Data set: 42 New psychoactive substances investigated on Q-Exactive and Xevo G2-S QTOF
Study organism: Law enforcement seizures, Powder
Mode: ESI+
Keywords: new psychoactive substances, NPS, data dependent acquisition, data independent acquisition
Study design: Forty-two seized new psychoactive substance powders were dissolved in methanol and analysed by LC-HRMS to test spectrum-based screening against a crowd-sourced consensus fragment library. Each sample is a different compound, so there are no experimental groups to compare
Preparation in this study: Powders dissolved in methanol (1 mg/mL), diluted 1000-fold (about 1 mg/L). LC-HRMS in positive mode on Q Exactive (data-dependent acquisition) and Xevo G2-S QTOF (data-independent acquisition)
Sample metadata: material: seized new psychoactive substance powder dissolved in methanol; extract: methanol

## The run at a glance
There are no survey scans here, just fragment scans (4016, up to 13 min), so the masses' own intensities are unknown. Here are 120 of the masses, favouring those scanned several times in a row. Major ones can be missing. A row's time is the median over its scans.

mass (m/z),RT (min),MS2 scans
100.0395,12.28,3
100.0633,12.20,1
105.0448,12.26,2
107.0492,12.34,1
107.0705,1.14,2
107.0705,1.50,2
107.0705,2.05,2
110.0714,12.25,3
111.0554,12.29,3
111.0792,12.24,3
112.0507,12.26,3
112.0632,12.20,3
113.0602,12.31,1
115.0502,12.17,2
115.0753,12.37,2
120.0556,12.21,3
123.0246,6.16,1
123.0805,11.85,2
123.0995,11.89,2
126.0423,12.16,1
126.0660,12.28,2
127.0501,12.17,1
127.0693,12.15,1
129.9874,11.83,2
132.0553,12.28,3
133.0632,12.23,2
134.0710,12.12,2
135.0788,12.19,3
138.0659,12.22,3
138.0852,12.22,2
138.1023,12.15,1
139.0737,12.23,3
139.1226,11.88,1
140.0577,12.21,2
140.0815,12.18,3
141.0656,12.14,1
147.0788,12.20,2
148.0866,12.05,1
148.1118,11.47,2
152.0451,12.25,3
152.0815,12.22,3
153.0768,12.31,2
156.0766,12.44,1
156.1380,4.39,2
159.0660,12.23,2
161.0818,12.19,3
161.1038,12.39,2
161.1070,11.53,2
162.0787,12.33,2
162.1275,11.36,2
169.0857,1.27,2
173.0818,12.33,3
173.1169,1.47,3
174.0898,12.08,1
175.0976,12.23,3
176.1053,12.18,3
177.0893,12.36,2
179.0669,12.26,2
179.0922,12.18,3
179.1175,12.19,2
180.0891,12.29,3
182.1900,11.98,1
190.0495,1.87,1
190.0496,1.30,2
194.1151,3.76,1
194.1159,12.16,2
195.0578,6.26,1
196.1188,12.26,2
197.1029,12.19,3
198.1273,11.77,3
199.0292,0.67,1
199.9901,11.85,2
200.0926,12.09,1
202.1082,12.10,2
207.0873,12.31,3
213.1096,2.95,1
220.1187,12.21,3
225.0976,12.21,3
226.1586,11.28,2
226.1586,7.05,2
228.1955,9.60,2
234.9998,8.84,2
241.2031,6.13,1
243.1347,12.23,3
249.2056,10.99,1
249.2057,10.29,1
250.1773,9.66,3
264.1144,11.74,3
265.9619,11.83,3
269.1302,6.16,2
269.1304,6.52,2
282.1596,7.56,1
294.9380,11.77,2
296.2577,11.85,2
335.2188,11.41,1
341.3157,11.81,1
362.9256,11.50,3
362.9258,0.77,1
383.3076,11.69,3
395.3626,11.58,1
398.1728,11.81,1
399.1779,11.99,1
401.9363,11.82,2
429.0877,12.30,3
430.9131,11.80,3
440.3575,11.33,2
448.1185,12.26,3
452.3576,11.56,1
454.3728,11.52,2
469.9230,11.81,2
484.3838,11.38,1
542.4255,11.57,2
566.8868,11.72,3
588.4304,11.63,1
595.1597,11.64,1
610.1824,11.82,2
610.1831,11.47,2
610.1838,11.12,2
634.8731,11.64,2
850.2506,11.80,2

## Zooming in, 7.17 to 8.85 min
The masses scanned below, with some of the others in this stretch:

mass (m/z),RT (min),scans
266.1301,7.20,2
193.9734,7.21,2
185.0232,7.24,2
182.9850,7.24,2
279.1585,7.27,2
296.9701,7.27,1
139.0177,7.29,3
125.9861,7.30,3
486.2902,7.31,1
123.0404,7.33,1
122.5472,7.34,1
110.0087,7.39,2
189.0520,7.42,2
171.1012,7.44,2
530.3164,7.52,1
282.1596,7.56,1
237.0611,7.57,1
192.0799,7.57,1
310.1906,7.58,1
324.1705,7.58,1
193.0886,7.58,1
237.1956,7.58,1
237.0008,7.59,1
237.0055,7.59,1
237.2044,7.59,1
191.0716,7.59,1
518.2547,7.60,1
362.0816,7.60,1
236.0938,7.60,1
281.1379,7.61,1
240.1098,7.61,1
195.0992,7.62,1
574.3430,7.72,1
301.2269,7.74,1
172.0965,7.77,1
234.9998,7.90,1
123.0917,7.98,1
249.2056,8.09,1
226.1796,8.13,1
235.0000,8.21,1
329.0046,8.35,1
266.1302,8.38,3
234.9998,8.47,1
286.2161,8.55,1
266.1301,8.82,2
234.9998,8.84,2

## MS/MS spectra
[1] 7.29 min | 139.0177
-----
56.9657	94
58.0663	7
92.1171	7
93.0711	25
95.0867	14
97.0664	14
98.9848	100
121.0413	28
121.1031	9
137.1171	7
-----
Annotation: Reads as calcium adduct ion (CaC4H7N2O+). A better scan would help confirm this. Estimated probability 0.90.

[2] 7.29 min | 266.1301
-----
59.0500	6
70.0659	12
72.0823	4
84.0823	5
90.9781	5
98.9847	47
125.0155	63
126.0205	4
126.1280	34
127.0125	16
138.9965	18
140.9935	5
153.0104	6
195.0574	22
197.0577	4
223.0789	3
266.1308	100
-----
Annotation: Tentatively 1-(4-chlorophenyl)-2-pyrrolidin-1-ylpentan-1-one, CCCC(C(=O)c1ccc(Cl)cc1)N1CCCC1 (C15H20ClNO, [M+H]+). Estimated probability 0.57.
Structure candidates for C15H20ClNO [M+H]+, most likely first: 1-(4-chlorophenyl)-2-pyrrolidin-1-ylpentan-1-one, CCCC(C(=O)c1ccc(Cl)cc1)N1CCCC1 57%; none of these 43%
Fragment ions: 266.1308 C15H21ClNO+ (precursor); 195.0574 C11H12ClO+ loss of C4H9N; 153.0104 C8H6ClO+; 126.1280 C8H16N+; 125.0155 C7H6Cl+; 84.0823 C5H10N+; 72.0823 C4H10N+; 70.0659 C4H8N+; 59.0500 C3H7O+

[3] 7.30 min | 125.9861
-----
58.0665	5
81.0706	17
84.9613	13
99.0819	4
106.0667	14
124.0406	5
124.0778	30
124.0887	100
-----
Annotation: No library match. No confident formula.

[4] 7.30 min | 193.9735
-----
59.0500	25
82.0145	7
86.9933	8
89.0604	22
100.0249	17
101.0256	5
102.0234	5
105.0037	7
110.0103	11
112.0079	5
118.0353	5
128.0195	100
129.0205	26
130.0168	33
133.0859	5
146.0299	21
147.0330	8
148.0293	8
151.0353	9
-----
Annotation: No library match. No confident formula.

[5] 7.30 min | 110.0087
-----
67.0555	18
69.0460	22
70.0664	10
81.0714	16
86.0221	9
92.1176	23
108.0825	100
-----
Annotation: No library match. No confident formula.

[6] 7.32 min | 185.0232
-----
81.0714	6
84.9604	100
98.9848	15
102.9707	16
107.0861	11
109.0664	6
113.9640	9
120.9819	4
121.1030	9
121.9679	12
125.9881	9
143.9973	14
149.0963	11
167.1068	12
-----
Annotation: Reads as calcium adduct ion (CaC6H8N3Na+). Estimated probability 0.73.

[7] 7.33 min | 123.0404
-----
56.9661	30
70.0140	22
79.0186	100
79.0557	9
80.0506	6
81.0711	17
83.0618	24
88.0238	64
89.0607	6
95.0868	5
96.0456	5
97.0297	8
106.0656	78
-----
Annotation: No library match. No confident formula.

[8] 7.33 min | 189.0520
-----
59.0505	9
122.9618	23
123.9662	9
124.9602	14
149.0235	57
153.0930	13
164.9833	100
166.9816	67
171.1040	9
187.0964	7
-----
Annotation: Best ion formula, uncertain: C6H14KO4+. Another ion of the same compound would help confirm this. Some main peaks are unassigned, so the spectrum may be mixed.

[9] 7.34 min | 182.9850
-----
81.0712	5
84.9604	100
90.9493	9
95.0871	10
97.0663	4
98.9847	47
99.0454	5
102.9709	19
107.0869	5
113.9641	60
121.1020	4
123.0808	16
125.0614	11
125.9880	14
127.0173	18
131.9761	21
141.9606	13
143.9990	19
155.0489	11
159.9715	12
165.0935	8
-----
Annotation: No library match. No confident formula.

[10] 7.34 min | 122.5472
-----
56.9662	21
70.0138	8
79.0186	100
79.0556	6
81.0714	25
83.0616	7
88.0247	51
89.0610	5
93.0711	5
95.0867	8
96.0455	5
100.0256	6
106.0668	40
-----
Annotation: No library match. No confident formula.

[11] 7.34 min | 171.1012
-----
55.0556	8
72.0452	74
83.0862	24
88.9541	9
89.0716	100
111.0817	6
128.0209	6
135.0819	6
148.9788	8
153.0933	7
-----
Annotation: Ion formula C9H15O3+; adduct and structure open. Another ion of the same compound would help confirm this.

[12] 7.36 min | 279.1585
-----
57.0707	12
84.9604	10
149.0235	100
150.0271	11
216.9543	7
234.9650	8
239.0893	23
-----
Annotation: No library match. Formula candidates: C16H23O4+ 0.50. By mass alone: 57.0707 C4H9+.

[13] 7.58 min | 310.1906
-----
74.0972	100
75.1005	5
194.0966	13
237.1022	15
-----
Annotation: Best ion formula, uncertain: C19H24N3O+. Estimated probability 0.89.
Fragment ions: 237.1022 C15H13N2O+ loss of C4H11N; 194.0966 C14H12N+; 74.0972 C4H12N+

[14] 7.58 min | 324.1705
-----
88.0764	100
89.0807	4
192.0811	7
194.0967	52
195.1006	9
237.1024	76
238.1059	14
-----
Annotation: Likely formula C19H21N3O2 ([M+H]+, ion C19H22N3O2+). Estimated probability 0.82.
Fragment ions: 237.1024 C15H13N2O+ loss of C4H9NO; 194.0967 C14H12N+; 192.0811 C14H10N+; 88.0764 C4H10NO+

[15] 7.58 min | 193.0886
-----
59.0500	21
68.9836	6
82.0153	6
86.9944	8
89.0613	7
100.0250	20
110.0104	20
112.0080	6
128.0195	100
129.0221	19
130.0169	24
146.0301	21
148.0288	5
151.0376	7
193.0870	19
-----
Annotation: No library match. No confident formula. By mass alone: 59.0500 C3H7O+.

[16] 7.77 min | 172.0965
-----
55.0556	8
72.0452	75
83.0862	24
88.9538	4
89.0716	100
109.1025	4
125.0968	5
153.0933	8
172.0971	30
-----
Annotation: Best ion formula, uncertain: C8H14NO3+.

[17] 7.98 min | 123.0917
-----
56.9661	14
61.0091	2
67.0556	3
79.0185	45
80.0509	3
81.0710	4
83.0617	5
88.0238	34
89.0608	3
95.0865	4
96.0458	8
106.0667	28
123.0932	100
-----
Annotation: Best ion formula, uncertain: C7H11N2+. This spectrum alone may not be enough to confirm it.

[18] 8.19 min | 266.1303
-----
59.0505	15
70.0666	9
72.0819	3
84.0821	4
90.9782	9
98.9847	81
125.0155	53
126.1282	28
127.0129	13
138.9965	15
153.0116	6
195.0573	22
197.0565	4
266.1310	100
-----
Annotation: Ion formula C15H21ClNO+; adduct and structure open. Estimated probability 0.94.
Fragment ions: 266.1310 C15H21ClNO+ (precursor); 195.0573 C11H12ClO+ loss of C4H9N; 153.0116 C8H6ClO+; 126.1282 C8H16N+; 125.0155 C7H6Cl+; 84.0821 C5H10N+; 72.0819 C4H10N+; 70.0666 C4H8N+; 59.0505 C3H7O+

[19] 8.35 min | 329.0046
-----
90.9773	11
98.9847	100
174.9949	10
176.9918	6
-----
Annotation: Likely inorganic or metal-containing ion. Estimated probability 0.80.

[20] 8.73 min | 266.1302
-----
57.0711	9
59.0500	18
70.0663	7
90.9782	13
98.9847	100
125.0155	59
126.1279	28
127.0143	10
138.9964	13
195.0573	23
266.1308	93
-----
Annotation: Ion formula C15H21ClNO+; adduct and structure open. Estimated probability 0.94.
Fragment ions: 266.1308 C15H21ClNO+ (precursor); 195.0573 C11H12ClO+ loss of C4H9N; 138.9964 C7H4ClO+; 126.1279 C8H16N+; 125.0155 C7H6Cl+; 70.0663 C4H8N+; 59.0500 C3H7O+; 57.0711 C4H9+

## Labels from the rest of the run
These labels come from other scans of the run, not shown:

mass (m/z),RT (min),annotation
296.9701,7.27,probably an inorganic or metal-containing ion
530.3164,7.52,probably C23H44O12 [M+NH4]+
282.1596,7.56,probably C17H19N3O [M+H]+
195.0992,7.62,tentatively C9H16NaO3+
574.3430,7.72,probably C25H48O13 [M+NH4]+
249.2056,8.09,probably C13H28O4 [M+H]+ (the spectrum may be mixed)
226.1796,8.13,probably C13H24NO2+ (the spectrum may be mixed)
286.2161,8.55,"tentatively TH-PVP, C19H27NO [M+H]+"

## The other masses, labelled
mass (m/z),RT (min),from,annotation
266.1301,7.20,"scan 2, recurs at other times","tentatively 1-(4-chlorophenyl)-2-pyrrolidin-1-ylpentan-1-one, C15H20ClNO [M+H]+ (perhaps background, or a peak's tail)"
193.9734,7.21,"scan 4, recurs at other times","no label (perhaps background, or a peak's tail)"
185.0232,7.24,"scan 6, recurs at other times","probably a calcium adduct ion (perhaps background, or a peak's tail)"
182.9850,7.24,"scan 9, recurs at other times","no label (perhaps background, or a peak's tail)"
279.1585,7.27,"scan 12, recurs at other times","no label (perhaps background, or a peak's tail)"
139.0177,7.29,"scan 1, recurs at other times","probably a calcium adduct ion (perhaps background, or a peak's tail)"
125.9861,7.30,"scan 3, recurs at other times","no label (perhaps background, or a peak's tail)"
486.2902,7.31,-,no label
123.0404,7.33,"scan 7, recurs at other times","no label (perhaps background, or a peak's tail)"
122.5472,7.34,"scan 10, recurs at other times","no label (perhaps background, or a peak's tail)"
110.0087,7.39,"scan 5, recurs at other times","no label (perhaps background, or a peak's tail)"
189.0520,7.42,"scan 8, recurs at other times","tentatively C6H14KO4+ (the spectrum may be mixed) (perhaps background, or a peak's tail)"
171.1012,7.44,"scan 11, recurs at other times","probably C9H15O3+ (perhaps background, or a peak's tail)"
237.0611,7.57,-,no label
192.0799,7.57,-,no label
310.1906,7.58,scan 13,tentatively C19H24N3O+
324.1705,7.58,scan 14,probably C19H21N3O2 [M+H]+
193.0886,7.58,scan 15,no label
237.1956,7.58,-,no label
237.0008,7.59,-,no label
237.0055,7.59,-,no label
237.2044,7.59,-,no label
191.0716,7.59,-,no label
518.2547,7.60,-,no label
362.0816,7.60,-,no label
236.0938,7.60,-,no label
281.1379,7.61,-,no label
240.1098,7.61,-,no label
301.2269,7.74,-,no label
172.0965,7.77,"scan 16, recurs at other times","tentatively C8H14NO3+ (perhaps background, or a peak's tail)"
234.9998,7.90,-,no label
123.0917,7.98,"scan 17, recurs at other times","tentatively C7H11N2+ (perhaps background, or a peak's tail)"
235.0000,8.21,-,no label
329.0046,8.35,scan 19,probably an inorganic or metal-containing ion
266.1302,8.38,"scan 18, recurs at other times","C15H21ClNO+ (perhaps background, or a peak's tail)"
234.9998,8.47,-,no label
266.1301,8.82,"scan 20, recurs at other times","C15H21ClNO+ (perhaps background, or a peak's tail)"
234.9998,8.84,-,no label